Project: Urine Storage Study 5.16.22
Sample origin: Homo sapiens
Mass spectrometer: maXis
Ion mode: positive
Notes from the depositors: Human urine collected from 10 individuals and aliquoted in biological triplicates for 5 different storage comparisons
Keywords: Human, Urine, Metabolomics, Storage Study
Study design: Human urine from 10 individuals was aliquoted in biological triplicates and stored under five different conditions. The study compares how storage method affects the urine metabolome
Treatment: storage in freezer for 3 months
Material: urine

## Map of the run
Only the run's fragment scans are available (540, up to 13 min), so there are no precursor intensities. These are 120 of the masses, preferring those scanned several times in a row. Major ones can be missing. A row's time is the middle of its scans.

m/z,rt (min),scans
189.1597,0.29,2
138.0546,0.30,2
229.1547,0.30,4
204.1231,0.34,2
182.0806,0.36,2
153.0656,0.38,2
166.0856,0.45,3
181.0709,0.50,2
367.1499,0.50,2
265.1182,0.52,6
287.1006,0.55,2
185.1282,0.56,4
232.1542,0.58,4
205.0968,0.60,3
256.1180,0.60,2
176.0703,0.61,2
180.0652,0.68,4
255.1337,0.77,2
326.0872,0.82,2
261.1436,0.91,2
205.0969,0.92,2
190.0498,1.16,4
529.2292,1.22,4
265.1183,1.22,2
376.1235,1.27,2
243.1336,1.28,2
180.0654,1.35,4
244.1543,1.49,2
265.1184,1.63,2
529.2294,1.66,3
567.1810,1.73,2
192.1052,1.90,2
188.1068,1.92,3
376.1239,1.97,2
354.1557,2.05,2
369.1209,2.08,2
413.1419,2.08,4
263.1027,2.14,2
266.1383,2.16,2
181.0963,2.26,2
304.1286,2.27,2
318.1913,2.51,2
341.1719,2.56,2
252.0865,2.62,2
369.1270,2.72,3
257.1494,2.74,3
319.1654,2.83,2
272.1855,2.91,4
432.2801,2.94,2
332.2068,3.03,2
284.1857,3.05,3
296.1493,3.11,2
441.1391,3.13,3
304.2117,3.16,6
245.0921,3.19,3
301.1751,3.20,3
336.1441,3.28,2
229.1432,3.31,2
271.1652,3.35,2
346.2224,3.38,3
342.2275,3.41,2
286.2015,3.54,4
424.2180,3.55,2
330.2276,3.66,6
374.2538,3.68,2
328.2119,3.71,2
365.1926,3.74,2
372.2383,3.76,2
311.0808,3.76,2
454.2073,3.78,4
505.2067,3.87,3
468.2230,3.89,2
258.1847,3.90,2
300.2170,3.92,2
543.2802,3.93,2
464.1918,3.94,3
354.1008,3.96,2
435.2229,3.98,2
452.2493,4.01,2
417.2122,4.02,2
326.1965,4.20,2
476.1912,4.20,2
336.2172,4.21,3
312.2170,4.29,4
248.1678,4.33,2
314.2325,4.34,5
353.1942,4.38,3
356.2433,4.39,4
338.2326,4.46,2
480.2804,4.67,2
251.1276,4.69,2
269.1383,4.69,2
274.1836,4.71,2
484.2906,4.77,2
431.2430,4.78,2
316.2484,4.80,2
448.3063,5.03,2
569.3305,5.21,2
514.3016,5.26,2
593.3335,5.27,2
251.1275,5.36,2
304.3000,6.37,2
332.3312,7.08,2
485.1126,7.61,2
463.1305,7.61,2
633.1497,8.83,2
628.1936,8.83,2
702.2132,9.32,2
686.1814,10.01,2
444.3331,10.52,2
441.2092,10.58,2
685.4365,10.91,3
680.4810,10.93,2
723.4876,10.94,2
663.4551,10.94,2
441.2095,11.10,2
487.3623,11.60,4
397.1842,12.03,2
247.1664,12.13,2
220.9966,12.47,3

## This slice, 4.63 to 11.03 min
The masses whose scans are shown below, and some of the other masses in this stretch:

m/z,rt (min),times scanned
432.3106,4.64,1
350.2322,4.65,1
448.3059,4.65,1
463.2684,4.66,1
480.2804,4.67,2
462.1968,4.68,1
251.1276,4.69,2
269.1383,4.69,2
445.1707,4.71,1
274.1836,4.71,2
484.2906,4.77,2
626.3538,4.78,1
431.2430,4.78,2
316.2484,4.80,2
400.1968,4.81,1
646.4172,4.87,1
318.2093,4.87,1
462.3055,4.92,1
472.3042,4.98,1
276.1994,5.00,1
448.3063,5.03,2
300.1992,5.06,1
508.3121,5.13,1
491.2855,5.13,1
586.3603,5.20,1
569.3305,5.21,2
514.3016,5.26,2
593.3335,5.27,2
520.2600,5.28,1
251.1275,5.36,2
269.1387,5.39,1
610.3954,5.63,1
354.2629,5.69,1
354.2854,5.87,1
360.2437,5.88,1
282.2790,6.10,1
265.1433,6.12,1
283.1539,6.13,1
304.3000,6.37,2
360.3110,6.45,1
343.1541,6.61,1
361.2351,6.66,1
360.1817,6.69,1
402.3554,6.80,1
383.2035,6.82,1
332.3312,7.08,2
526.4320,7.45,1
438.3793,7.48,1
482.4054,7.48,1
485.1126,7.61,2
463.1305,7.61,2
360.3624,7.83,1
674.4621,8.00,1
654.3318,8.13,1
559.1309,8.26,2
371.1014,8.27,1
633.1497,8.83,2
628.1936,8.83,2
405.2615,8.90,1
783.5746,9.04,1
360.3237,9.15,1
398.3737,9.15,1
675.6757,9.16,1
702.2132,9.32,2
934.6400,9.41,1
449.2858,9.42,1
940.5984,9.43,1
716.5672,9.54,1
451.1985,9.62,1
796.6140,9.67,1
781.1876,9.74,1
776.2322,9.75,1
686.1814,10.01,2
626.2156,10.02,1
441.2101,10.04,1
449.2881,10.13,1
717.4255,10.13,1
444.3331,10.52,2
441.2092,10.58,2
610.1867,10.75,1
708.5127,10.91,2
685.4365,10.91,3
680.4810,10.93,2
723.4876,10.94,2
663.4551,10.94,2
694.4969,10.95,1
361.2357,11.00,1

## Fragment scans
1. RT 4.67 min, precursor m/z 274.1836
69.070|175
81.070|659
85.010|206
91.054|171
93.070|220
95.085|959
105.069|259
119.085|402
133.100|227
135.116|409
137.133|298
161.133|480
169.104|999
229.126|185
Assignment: Best ion formula, uncertain: C14H28NO2S+. Estimated probability 0.76.
Peak formulas, by exact mass: 229.126 C12H21O2S+; 169.104 C10H17S+; 161.133 C12H17+; 137.133 C10H17+; 135.116 C10H15+; 133.100 C10H13+; 119.085 C9H11+; 105.069 C8H9+; 95.085 C7H11+; 93.070 C7H9+; 91.054 C7H7+; 85.010 C4H5S+; 81.070 C6H9+; 69.070 C5H9+

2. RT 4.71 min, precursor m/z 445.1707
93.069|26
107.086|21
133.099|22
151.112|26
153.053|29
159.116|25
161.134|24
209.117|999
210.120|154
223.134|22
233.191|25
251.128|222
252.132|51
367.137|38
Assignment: Likely formula C20H28O11 ([M+H]+, ion C20H29O11+). Estimated probability 0.87.
Ranked candidates for C20H28O11 [M+H]+: CCCCCc1oc(CCC(=O)OC2OC(C(=O)O)C(O)C(O)C2O)c(C(=O)O)c1C (in silico), p=0.11; something else, p=0.89
Peak formulas, by exact mass: 251.128 C14H19O4+; 209.117 C12H17O3+

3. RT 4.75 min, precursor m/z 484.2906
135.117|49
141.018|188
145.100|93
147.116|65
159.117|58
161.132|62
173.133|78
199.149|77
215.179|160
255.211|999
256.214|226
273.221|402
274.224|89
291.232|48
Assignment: [M+NH4]+ of C25H38O8; probably Androsterone glucuronide, CC12CCC3C(CCC4CC(OC5OC(C(=O)O)C(O)C(O)C5O)CCC43C)C1CCC2=O or a near isomer. Estimated probability 0.75. Likely class: Steroids and steroid derivatives.
Peak formulas, by exact mass: 291.232 C19H31O2+; 273.221 C19H29O+; 255.211 C19H27+; 215.179 C16H23+; 199.149 C15H19+; 173.133 C13H17+; 161.132 C12H17+; 159.117 C12H15+; 147.116 C11H15+; 145.100 C11H13+; 141.018 C6H5O4+; 135.117 C10H15+

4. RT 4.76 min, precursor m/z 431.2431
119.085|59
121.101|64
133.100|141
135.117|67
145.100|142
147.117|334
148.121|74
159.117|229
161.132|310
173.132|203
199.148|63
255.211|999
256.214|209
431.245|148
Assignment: Comes out with scan 3, and the two masses fit one molecule, C25H38O8, as [M+NH4]+ there and [M+H-2H2O]+ here. [M+H-2H2O]+ of C25H38O8; probably Androsterone glucuronide, CC12CCC3C(CCC4CC(OC5OC(C(=O)O)C(O)C(O)C5O)CCC43C)C1CCC2=O or a near isomer. Estimated probability 0.82. Likely class: Steroids and steroid derivatives.
Peak formulas, by exact mass: 431.245 C25H35O6+ precursor; 255.211 C19H27+; 199.148 C15H19+; 173.132 C13H17+; 161.132 C12H17+; 159.117 C12H15+; 147.117 C11H15+; 145.100 C11H13+; 135.117 C10H15+; 133.100 C10H13+; 121.101 C9H13+; 119.085 C9H11+

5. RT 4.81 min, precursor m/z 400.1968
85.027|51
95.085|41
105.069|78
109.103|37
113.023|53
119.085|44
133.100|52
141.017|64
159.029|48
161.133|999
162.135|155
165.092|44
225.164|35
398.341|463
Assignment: [M+NH4]+ of C19H26O8; probably CC(C)Cc1ccc(C(C)C(=O)OC2OC(C(=O)O)C(O)C(O)C2O)cc1 or a near isomer. Estimated probability 0.71. Likely class: Organooxygen compounds.
Peak formulas, by exact mass: 161.133 C12H17+; 159.029 C6H7O5+; 141.017 C6H5O4+; 133.100 C10H13+; 119.085 C9H11+; 113.023 C5H5O3+; 105.069 C8H9+; 95.085 C7H11+; 85.027 C4H5O2+

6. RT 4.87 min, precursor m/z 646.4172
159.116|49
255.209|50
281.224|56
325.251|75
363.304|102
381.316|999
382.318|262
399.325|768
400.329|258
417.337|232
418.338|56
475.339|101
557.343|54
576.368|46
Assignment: Likely formula C33H56O11 ([M+NH4]+, ion C33H60NO11+).

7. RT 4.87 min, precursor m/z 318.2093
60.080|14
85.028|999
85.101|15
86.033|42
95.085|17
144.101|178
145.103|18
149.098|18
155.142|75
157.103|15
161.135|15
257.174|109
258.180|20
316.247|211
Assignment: Likely formula C16H31NO3S ([M+H]+, ion C16H32NO3S+). This scan alone may not settle the call. Estimated probability 0.71.
Peak formulas, by exact mass: 155.142 C10H19O+; 144.101 C7H14NO2+; 85.028 C4H5O2+

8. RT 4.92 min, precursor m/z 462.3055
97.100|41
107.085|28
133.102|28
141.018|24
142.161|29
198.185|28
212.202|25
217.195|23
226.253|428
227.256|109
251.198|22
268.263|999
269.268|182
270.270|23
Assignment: Best ion formula, uncertain: C23H44NO8+. The call may need more than this one scan. Estimated probability 0.57.
Peak formulas, by exact mass: 268.263 C17H34NO+; 226.253 C15H32N+; 97.100 C7H13+

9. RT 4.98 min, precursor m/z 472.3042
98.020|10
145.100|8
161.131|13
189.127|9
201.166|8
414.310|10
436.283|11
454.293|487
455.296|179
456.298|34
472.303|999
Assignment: [M+Na]+ of C26H43NO5; probably Glycoursodeoxycholic acid, CC(CCC(=O)NCC(=O)O)C1CCC2C3C(O)CC4CC(O)CCC4(C)C3CCC12C or a near isomer. Estimated probability 0.80. Likely class: Steroids and steroid derivatives.
Ranked candidates for C26H43NO5 [M+Na]+: Glycoursodeoxycholic acid, CC(CCC(=O)NCC(=O)O)C1CCC2C3C(O)CC4CC(O)CCC4(C)C3CCC12C, p=0.22; Glycohyodeoxycholic acid, CC(CCC(=O)NCC(=O)O)C1CCC2C3CC(O)C4CC(O)CCC4(C)C3CCC12C, p=0.07; glycodeoxycholic acid, CC(CCC(=O)NCC(=O)O)C1CCC2C3CCC4CC(O)CCC4(C)C3CC(O)C12C, p=0.06; something else, p=0.65
Peak formulas, by exact mass: 472.303 C26H43NNaO5+ precursor; 454.293 C26H41NNaO4+

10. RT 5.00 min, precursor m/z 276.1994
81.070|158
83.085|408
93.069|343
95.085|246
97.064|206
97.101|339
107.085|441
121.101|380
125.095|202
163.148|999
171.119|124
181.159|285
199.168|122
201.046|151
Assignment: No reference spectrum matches. Ranked ion formulas (unconfirmed): C14H30NO2S+, score 0.84. If right, neutral C14H29NO2S, [M+H]+. Under C14H30NO2S+: fragments: 199.168 C12H23O2+, 181.159 C12H21O+, 171.119 C10H19S+, 163.148 C12H19+, 125.095 C8H13O+, 121.101 C9H13+, 107.085 C8H11+, 97.101 C7H13+, 97.064 C6H9O+, 95.085 C7H11+, 93.069 C7H9+, 83.085 C6H11+, 81.070 C6H9+.

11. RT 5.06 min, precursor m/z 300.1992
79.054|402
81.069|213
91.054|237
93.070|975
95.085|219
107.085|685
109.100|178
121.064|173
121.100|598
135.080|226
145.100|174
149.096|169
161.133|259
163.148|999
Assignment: Best ion formula, uncertain: C16H30NO2S+. Estimated probability 0.65.
Peak formulas, by exact mass: 163.148 C12H19+; 149.096 C10H13O+; 145.100 C11H13+; 135.080 C9H11O+; 121.100 C9H13+; 121.064 C8H9O+; 107.085 C8H11+; 95.085 C7H11+; 93.070 C7H9+; 91.054 C7H7+; 81.069 C6H9+; 79.054 C6H7+

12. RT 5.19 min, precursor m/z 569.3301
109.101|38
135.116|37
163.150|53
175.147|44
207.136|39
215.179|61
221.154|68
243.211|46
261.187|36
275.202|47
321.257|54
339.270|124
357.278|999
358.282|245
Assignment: [M+H]+ of C30H48O10; probably CC(CCC(=O)O)C1CCC2C3C(O)CC4CC(OC5OC(C(=O)O)C(O)C(O)C5O)CCC4(C)C3CCC12C or a near isomer. Estimated probability 0.83. Likely class: Steroids and steroid derivatives.
Peak formulas, by exact mass: 357.278 C24H37O2+; 339.270 C24H35O+; 243.211 C18H27+; 221.154 C14H21O2+; 215.179 C16H23+; 175.147 C13H19+

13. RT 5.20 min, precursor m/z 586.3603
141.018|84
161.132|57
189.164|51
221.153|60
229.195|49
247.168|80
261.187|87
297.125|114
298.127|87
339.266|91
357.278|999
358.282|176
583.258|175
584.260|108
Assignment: Comes out with scan 12, and together they fit one molecule, C30H48O10, as [M+H]+ there and [M+NH4]+ here. [M+NH4]+ of C30H48O10; probably CC(CCC(=O)O)C1CCC2C3C(O)CC4CC(OC5OC(C(=O)O)C(O)C(O)C5O)CCC4(C)C3CCC12C or a near isomer. Estimated probability 0.72. Likely class: Steroids and steroid derivatives.
Ranked candidates for C30H48O10 [M+NH4]+: CC(CCC(=O)O)C1CCC2C3C(O)CC4CC(OC5OC(C(=O)O)C(O)C(O)C5O)CCC4(C)C3CCC12C, p=0.11; chenodeoxycholoyl-24-O-(beta-glucuronate), CC(CCC(=O)OC1OC(C(=O)O)C(O)C(O)C1O)C1CCC2C3C(O)CC4CC(O)CCC4(C)C3CCC12C, p=0.11; deoxycholic acid 3-glucuronide, CC(CCC(=O)O)C1CCC2C3CCC4CC(OC5OC(C(=O)O)C(O)C(O)C5O)CCC4(C)C3CC(O)C12C, p=0.05; hyodeoxycholate 6-O-(beta-glucuronate), CC(CCC(=O)O)C1CCC2C3CC(OC4OC(C(=O)O)C(O)C(O)C4O)C4CC(O)CCC4(C)C3CCC12C, p=0.04; something else, p=0.69
Peak formulas, by exact mass: 357.278 C24H37O2+; 298.127 C14H20NO6+; 297.125 C22H17O+; 247.168 C16H23O2+; 229.195 C17H25+; 221.153 C14H21O2+; 189.164 C14H21+; 161.132 C12H17+; 141.018 C6H5O4+

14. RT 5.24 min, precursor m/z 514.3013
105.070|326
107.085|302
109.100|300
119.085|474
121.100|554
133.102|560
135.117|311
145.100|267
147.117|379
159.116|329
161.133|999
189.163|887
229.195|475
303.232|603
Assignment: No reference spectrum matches. Ranked ion formulas (unconfirmed): C26H44NO9+, score 0.55. Under C26H44NO9+: peaks explained: 303.232 C20H31O2+, 229.195 C17H25+, 189.163 C14H21+, 161.133 C12H17+, 159.116 C12H15+, 147.117 C11H15+, 145.100 C11H13+, 135.117 C10H15+, 133.102 C10H13+, 121.100 C9H13+, 119.085 C9H11+, 109.100 C8H13+, 107.085 C8H11+, 105.070 C8H9+.

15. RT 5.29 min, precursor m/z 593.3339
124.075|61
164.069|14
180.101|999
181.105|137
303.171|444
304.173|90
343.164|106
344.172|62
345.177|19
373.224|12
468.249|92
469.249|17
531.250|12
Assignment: Tentatively Urobilinogen, CCC1=C(C)C(Cc2[nH]c(Cc3[nH]c(CC4NC(=O)C(C)=C4CC)c(C)c3CCC(=O)O)c(CCC(=O)O)c2C)NC1=O (C33H44N4O6, [M+H]+). Estimated probability 0.65. Likely class: Tetrapyrroles and derivatives.
Ranked candidates for C33H44N4O6 [M+H]+: Urobilinogen, CCC1=C(C)C(Cc2[nH]c(Cc3[nH]c(CC4NC(=O)C(C)=C4CC)c(C)c3CCC(=O)O)c(CCC(=O)O)c2C)NC1=O, p=0.65; CCC1=C(C)C(Cc2[nH]c(Cc3[nH]c(CC4NC(=O)C(CC)=C4C)c(C)c3CCC(=O)O)c(CCC(=O)O)c2C)NC1=O, p=0.06; something else, p=0.29
Peak formulas, by exact mass: 343.164 C19H23N2O4+; 303.171 C17H23N2O3+; 180.101 C10H14NO2+; 124.075 C7H10NO+

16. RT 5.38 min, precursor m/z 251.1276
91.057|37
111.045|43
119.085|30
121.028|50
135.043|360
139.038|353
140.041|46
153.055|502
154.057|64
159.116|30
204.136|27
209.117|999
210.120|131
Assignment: Likely formula C14H18O4 ([M+H]+, ion C14H19O4+). Estimated probability 0.79.
Peak formulas, by exact mass: 209.117 C12H17O3+; 153.055 C8H9O3+; 139.038 C7H7O3+; 121.028 C7H5O2+

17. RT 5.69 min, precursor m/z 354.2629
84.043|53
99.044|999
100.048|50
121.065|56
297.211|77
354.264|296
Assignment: Best ion formula, uncertain: C20H36NO4+. Estimated probability 0.59.
Peak formulas, by exact mass: 354.264 C20H36NO4+ precursor; 121.065 C8H9O+; 99.044 C5H7O2+

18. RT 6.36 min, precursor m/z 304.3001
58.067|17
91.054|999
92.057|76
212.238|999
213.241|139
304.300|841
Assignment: Benzododecinium, CCCCCCCCCCCC[N+](C)(C)Cc1ccccc1 or a close isomer (C21H38N, [M]+). Estimated probability 0.96. Likely class: Benzene and substituted derivatives.
Peak formulas, by exact mass: 304.300 C21H38N+ precursor; 212.238 C14H30N+; 91.054 C7H7+

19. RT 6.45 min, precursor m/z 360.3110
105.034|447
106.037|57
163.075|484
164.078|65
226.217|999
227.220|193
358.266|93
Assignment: Best ion formula, uncertain: C20H42NO4+. Estimated probability 0.60.
Ranked candidates for C20H41NO4 [M+H]+: N-[2-[2-(2-hydroxypropoxy)propoxy]ethyl]dodecanamide, CCCCCCCCCCCC(=O)NCCOCC(C)OCC(C)O, p=0.12; something else, p=0.88
Peak formulas, by exact mass: 226.217 C14H28NO+; 105.034 C7H5O+

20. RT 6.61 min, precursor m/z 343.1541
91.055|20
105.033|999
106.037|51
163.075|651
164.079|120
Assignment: Tentatively Di(propylene glycol) dibenzoate, CC(COCC(C)OC(=O)c1ccccc1)OC(=O)c1ccccc1 (C20H22O5, [M+H]+). Estimated probability 0.61. Likely class: Benzene and substituted derivatives.
Ranked candidates for C20H22O5 [M+H]+: Di(propylene glycol) dibenzoate, CC(COCC(C)OC(=O)c1ccccc1)OC(=O)c1ccccc1, p=0.61; 2-(2-benzoyloxypropoxy)propyl benzoate, CC(COC(=O)c1ccccc1)OCC(C)OC(=O)c1ccccc1, p=0.15; 3-(3-benzoyloxypropoxy)propyl benzoate, O=C(OCCCOCCCOC(=O)c1ccccc1)c1ccccc1, p=0.11; 2-(1-benzoyloxypropan-2-yloxy)propyl benzoate, CC(COC(=O)c1ccccc1)OC(C)COC(=O)c1ccccc1, p=0.06; something else, p=0.07
Peak formulas, by exact mass: 163.075 C10H11O2+; 105.033 C7H5O+

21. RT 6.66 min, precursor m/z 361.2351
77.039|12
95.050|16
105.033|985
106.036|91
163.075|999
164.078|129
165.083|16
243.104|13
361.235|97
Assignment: Best ion formula, uncertain: C20H34NaO4+. Estimated probability 0.73.
Peak formulas, by exact mass: 361.235 C20H34NaO4+ precursor; 163.075 C10H11O2+; 105.033 C7H5O+

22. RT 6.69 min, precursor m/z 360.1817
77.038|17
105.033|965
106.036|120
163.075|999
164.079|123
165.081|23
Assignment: Elutes with scan 20, and the two masses fit one molecule, C20H22O5, as [M+H]+ there and [M+NH4]+ here. Tentatively Di(propylene glycol) dibenzoate, CC(COCC(C)OC(=O)c1ccccc1)OC(=O)c1ccccc1 (C20H22O5, [M+NH4]+). Estimated probability 0.63. Likely class: Benzene and substituted derivatives.
Ranked candidates for C20H22O5 [M+NH4]+: Di(propylene glycol) dibenzoate, CC(COCC(C)OC(=O)c1ccccc1)OC(=O)c1ccccc1, p=0.63; 2-(2-benzoyloxypropoxy)propyl benzoate, CC(COC(=O)c1ccccc1)OCC(C)OC(=O)c1ccccc1, p=0.14; 2-(1-benzoyloxypropan-2-yloxy)propyl benzoate, CC(COC(=O)c1ccccc1)OC(C)COC(=O)c1ccccc1, p=0.06; 3-(3-benzoyloxypropoxy)propyl benzoate, O=C(OCCCOCCCOC(=O)c1ccccc1)c1ccccc1, p=0.04; something else, p=0.13
Peak formulas, by exact mass: 163.075 C10H11O2+; 105.033 C7H5O+

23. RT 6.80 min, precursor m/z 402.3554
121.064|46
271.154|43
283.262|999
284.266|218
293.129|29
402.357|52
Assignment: Tentatively 2-hexadecanoyloxyethyl-bis(2-hydroxyethyl)-methylazanium, CCCCCCCCCCCCCCCC(=O)OCC[N+](C)(CCO)CCO or a related isomer (C23H48NO4, [M]+). This scan alone may not settle the call. Estimated probability 0.60.
Peak formulas, by exact mass: 402.357 C23H48NO4+ precursor; 283.262 C18H35O2+; 121.064 C8H9O+

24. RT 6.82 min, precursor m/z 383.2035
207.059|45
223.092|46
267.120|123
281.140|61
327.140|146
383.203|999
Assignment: Tentatively Tributyl citrate, CCCCOC(=O)CC(O)(CC(=O)OCCCC)C(=O)OCCCC (C18H32O7, [M+Na]+). Estimated probability 0.67. Likely class: Carboxylic acids and derivatives.
Ranked candidates for C18H32O7 [M+Na]+: Tributyl citrate, CCCCOC(=O)CC(O)(CC(=O)OCCCC)C(=O)OCCCC, p=0.67; tris(2-methylpropyl) 2-hydroxypropane-1,2,3-tricarboxylate, CC(C)COC(=O)CC(O)(CC(=O)OCC(C)C)C(=O)OCC(C)C, p=0.18; something else, p=0.15
Peak formulas, by exact mass: 383.203 C18H32NaO7+ precursor; 327.140 C14H24NaO7+; 281.140 C15H21O5+; 267.120 C12H20NaO5+

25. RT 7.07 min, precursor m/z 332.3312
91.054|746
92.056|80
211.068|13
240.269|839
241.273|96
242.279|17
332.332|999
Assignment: Benzyl-dimethyl-tetradecylammonium, CCCCCCCCCCCCCC[N+](C)(C)Cc1ccccc1 or a close isomer (C23H42N, [M]+). Estimated probability 0.97. Likely class: Benzene and substituted derivatives.
Peak formulas, by exact mass: 332.332 C23H42N+ precursor; 240.269 C16H34N+; 91.054 C7H7+

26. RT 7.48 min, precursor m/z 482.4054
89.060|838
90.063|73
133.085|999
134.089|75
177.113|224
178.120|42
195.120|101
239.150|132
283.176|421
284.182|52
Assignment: Likely formula C25H52O7 ([M+NH4]+, ion C25H56NO7+). Estimated probability 0.88. Likely class: Organooxygen compounds.
Ranked candidates for C25H52O7 [M+NH4]+: CCCCCCCCCCCCCOCCOCCOCCOCCOCCOCCO, p=0.27; CCCCCCCCCCCC(C)OCCOCCOCCOCCOCCOCCO (in silico), p=0.08; something else, p=0.65
Peak formulas, by exact mass: 283.176 C12H27O7+

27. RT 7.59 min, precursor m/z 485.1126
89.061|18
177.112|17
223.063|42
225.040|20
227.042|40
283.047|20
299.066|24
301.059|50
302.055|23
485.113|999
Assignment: Composition C23H21F3N2NaO3S+; not identified further. Another ion of the same compound would help confirm this. Estimated probability 0.90.
Peak formulas, by exact mass: 485.113 C23H21F3N2NaO3S+ precursor; 225.040 C8H11F2O3S+; 223.063 C12H9FN2Na+

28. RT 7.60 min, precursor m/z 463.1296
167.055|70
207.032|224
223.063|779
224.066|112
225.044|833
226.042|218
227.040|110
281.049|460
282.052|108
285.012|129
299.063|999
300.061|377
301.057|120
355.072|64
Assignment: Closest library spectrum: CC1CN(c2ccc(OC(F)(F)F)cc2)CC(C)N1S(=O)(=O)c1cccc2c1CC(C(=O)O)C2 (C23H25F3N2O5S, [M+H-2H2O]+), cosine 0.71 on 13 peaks; too weak to name it. No formula scored well.

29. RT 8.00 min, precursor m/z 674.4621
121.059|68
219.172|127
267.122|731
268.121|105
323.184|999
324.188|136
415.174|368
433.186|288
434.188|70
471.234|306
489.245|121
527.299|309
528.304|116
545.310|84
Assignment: [M+NH4]+ of C39H60O8, probably CC(C)(C)c1cc(CCC(=O)OCC(CO)(CO)COC(=O)CCc2cc(C(C)(C)C)c(O)c(C(C)(C)C)c2)cc(C(C)(C)C)c1O. Estimated probability 0.74. Likely class: Benzene and substituted derivatives.
Ranked candidates for C39H60O8 [M+NH4]+: CC(C)(C)c1cc(CCC(=O)OCC(CO)(CO)COC(=O)CCc2cc(C(C)(C)C)c(O)c(C(C)(C)C)c2)cc(C(C)(C)C)c1O, p=0.74; something else, p=0.26
Peak formulas, by exact mass: 545.310 C31H45O8+; 489.245 C27H37O8+; 433.186 C23H29O8+; 323.184 C18H27O5+; 267.122 C14H19O5+; 219.172 C15H23O+ (piece *Cc1cc(C(C)(C)C)c(O)c(C(C)(C)C)c1)

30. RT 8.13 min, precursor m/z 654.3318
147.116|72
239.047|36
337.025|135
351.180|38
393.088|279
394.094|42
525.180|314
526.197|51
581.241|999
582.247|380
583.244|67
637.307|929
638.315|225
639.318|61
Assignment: Best ion formula, uncertain: C33H54NO8P2+. The call may need more than this one scan. Estimated probability 0.67.
Peak formulas, by exact mass: 638.315 C33H52O8P2+•; 637.307 C33H51O8P2+; 581.241 C29H43O8P2+; 525.180 C25H35O8P2+; 147.116 C11H15+

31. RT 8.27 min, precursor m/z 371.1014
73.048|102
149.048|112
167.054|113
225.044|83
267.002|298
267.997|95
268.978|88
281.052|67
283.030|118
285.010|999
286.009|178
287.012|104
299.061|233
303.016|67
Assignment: Reads as siloxane background ion. Estimated probability 0.95.

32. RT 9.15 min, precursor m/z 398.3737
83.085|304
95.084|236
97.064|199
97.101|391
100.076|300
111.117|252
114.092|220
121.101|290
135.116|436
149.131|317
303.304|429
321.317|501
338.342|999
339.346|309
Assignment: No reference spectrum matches. No formula scored well. Small ions: 135.116 C10H15+, 121.101 C9H13+, 111.117 C8H15+, 97.101 C7H13+, 83.085 C6H11+.

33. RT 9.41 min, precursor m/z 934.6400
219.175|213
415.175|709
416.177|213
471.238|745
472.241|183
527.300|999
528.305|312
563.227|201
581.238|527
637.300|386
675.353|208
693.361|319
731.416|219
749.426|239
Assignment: Tentatively CC(C)(C)c1cc(CCC(=O)OCC(CO)(COC(=O)CCc2cc(C(C)(C)C)c(O)c(C(C)(C)C)c2)COC(=O)CCc2cc(C(C)(C)C)c(O)c(C(C)(C)C)c2)cc(C(C)(C)C)c1O (C56H84O10, [M+NH4]+). This scan alone may not settle the call. Estimated probability 0.64.
Ranked candidates for C56H84O10 [M+NH4]+: CC(C)(C)c1cc(CCC(=O)OCC(CO)(COC(=O)CCc2cc(C(C)(C)C)c(O)c(C(C)(C)C)c2)COC(=O)CCc2cc(C(C)(C)C)c(O)c(C(C)(C)C)c2)cc(C(C)(C)C)c1O, p=0.64; something else, p=0.36
Peak formulas, by exact mass: 749.426 C44H61O10+; 693.361 C40H53O10+; 637.300 C36H45O10+; 581.238 C32H37O10+; 527.300 C31H43O7+; 471.238 C27H35O7+; 415.175 C23H27O7+; 219.175 C15H23O+

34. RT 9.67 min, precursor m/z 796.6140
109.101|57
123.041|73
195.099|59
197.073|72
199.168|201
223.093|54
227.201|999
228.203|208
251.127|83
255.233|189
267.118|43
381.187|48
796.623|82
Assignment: Tentatively CCCCCCCCCCCC(=O)OCCOCCOCCOCCOCCOCCOCCOCCOCCOC(=O)CCCCCCCCCCC or a related isomer (C42H82O12, [M+NH4]+). Estimated probability 0.56.
Peak formulas, by exact mass: 255.233 C16H31O2+; 251.127 C14H19O4+; 227.201 C14H27O2+; 199.168 C12H23O2+; 109.101 C8H13+

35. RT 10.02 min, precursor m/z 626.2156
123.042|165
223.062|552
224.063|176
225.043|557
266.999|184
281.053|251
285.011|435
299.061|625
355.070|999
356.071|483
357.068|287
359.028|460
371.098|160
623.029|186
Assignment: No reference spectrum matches. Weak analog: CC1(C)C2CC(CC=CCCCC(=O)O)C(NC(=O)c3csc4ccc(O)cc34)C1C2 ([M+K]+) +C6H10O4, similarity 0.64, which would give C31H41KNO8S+. No formula scored well.

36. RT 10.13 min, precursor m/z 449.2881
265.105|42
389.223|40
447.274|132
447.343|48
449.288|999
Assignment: Best ion formula, uncertain: C24H42NaO6+. Another ion of the same compound would help confirm this.

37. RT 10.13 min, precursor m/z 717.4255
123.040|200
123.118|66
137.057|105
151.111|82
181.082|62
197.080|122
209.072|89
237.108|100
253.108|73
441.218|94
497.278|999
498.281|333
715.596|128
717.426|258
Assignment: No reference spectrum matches. No formula scored well. Small ions: 123.118 C9H15+.

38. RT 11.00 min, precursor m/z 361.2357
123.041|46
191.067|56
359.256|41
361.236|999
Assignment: Best ion formula, uncertain: C20H34NaO4+. Estimated probability 0.88.
Peak formulas, by exact mass: 361.236 C20H34NaO4+ precursor; 191.067 C9H12NaO3+; 123.041 C5H8NaO2+

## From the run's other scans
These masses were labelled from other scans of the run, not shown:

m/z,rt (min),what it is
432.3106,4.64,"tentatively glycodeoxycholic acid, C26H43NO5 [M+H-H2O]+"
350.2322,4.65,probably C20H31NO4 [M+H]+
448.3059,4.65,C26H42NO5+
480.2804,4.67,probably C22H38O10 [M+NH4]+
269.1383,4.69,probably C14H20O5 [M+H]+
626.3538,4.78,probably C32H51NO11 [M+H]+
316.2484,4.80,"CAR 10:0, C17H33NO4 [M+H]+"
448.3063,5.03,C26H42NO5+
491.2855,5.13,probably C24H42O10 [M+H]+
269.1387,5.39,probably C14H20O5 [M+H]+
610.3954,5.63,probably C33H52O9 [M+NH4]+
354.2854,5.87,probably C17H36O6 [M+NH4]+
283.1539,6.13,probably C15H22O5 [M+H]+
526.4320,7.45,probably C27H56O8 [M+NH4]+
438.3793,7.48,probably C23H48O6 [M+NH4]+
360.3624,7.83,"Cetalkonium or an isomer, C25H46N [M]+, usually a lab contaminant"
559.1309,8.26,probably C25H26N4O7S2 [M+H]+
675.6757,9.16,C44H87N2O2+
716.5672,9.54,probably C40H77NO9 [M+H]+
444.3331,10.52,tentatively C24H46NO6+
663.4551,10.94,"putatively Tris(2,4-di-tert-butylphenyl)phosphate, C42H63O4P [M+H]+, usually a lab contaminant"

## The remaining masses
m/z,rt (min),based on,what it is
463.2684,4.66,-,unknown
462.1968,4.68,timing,probably [M+NH4]+ of the molecule that gives 445.1707 (C20H28O11)
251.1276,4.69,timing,probably [M+H-H2O]+ of the molecule that gives 269.1383 (C14H20O5)
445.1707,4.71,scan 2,probably C20H28O11 [M+H]+
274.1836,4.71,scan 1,tentatively C14H28NO2S+
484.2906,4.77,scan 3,"likely Androsterone glucuronide or an isomer, C25H38O8 [M+NH4]+"
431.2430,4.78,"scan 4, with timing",probably [M+H-2H2O]+ of the molecule that gives 484.2906 (likely Androsterone glucuronide or an isomer)
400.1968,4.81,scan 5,"likely CC(C)Cc1ccc(C(C)C(=O)OC2OC(C(=O)O)C(O)C(O)C2O)cc1 or an isomer, C19H26O8 [M+NH4]+"
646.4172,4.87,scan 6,probably C33H56O11 [M+NH4]+
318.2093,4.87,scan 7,probably C16H31NO3S [M+H]+
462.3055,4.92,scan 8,tentatively C23H44NO8+
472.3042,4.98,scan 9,"likely Glycoursodeoxycholic acid or an isomer, C26H43NO5 [M+Na]+"
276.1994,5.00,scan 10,unknown
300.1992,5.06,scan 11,tentatively C16H30NO2S+
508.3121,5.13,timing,probably [M+NH4]+ of the molecule that gives 491.2855 (C24H42O10)
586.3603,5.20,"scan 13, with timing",probably [M+NH4]+ of the molecule that gives 569.3305 (C30H48O10)
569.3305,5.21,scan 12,"likely CC(CCC(=O)O)C1CCC2C3C(O)CC4CC(OC5OC(C(=O)O)C(O)C(O)C5O)CCC4(C)C3CCC12C or an isomer, C30H48O10 [M+H]+"
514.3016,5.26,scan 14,unknown
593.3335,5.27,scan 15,"tentatively Urobilinogen, C33H44N4O6 [M+H]+"
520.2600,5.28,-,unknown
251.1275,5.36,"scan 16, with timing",probably [M+H-H2O]+ of the molecule that gives 269.1387 (C14H20O5)
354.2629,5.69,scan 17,tentatively C20H36NO4+
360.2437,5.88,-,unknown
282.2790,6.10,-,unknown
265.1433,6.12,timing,probably [M+H-H2O]+ of the molecule that gives 283.1539 (C15H22O5)
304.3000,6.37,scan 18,"Benzododecinium or an isomer, C21H38N [M]+, usually a lab contaminant"
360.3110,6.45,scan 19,tentatively C20H42NO4+
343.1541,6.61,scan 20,"tentatively Di(propylene glycol) dibenzoate, C20H22O5 [M+H]+, usually a lab contaminant"
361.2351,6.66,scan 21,tentatively C20H34NaO4+
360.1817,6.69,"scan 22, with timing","probably [M+NH4]+ of the molecule that gives 343.1541 (tentatively Di(propylene glycol) dibenzoate), usually a lab contaminant"
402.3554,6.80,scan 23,"tentatively 2-hexadecanoyloxyethyl-bis(2-hydroxyethyl)-methylazanium or an isomer, C23H48NO4 [M]+, usually a lab contaminant"
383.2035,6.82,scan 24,"tentatively Tributyl citrate, C18H32O7 [M+Na]+, usually a lab contaminant"
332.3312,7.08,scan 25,"Benzyl-dimethyl-tetradecylammonium or an isomer, C23H42N [M]+, usually a lab contaminant"
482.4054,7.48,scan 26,probably C25H52O7 [M+NH4]+
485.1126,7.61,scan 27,probably C23H21F3N2NaO3S+
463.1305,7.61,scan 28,unknown
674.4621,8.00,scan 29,"likely CC(C)(C)c1cc(CCC(=O)OCC(CO)(CO)COC(=O)CCc2cc(C(C)(C)C)c(O)c(C(C)(C)C)c2)cc(C(C)(C)C)c1O, C39H60O8 [M+NH4]+, usually a lab contaminant"
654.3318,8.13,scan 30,tentatively C33H54NO8P2+
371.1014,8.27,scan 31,probably a siloxane background ion
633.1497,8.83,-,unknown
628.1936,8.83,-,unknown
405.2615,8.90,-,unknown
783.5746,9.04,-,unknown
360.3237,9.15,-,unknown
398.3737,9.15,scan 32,unknown
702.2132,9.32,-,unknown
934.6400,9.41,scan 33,"tentatively CC(C)(C)c1cc(CCC(=O)OCC(CO)(COC(=O)CCc2cc(C(C)(C)C)c(O)c(C(C)(C)C)c2)COC(=O)CCc2cc(C(C)(C)C)c(O)c(C(C)(C)C)c2)cc(C(C)(C)C)c1O, C56H84O10 [M+NH4]+, usually a lab contaminant"
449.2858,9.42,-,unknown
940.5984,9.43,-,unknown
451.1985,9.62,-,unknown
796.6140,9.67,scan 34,"tentatively CCCCCCCCCCCC(=O)OCCOCCOCCOCCOCCOCCOCCOCCOCCOC(=O)CCCCCCCCCCC or an isomer, C42H82O12 [M+NH4]+, usually a lab contaminant"
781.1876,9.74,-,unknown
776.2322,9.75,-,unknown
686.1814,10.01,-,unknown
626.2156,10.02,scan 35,unknown
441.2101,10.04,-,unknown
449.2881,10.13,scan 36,tentatively C24H42NaO6+
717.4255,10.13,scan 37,unknown
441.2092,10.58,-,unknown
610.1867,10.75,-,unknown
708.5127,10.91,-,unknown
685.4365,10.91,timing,"probably [M+Na]+ of the molecule that gives 663.4551 (putatively Tris(2,4-di-tert-butylphenyl)phosphate), usually a lab contaminant"
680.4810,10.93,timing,"probably [M+NH4]+ of the molecule that gives 663.4551 (putatively Tris(2,4-di-tert-butylphenyl)phosphate), usually a lab contaminant"
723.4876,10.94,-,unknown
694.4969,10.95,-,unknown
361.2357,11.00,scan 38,tentatively C20H34NaO4+

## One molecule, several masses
- At 4.69 min, 2 masses probably come from one molecule, C14H20O5: 269.1383 [M+H]+ and 251.1276 [M+H-H2O]+.
- At 4.71 min, 2 masses probably come from one molecule, C20H28O11: 445.1707 [M+H]+ and 462.1968 [M+NH4]+.
- At 4.77 min, 2 masses probably come from one molecule, likely Androsterone glucuronide or an isomer (C25H38O8): 484.2906 [M+NH4]+ and 431.2430 [M+H-2H2O]+.
- At 5.13 min, 2 masses probably come from one molecule, C24H42O10: 491.2855 [M+H]+ and 508.3121 [M+NH4]+.
- At 5.21 min, 2 masses probably come from one molecule, likely CC(CCC(=O)O)C1CCC2C3C(O)CC4CC(OC5OC(C(=O)O)C(O)C(O)C5O)CCC4(C)C3CCC12C or an isomer (C30H48O10): 569.3305 [M+H]+ and 586.3603 [M+NH4]+.
- At 5.39 min, 2 masses probably come from one molecule, C14H20O5: 269.1387 [M+H]+ and 251.1275 [M+H-H2O]+.
- At 6.13 min, 2 masses probably come from one molecule, C15H22O5: 283.1539 [M+H]+ and 265.1433 [M+H-H2O]+.
- At 6.61 min, 2 masses probably come from one molecule, tentatively Di(propylene glycol) dibenzoate (C20H22O5), usually a lab contaminant: 343.1541 [M+H]+ and 360.1817 [M+NH4]+.
- At 10.94 min, 3 masses probably come from one molecule, putatively Tris(2,4-di-tert-butylphenyl)phosphate (C42H63O4P), usually a lab contaminant: 663.4551 [M+H]+, 685.4365 [M+Na]+ and 680.4810 [M+NH4]+.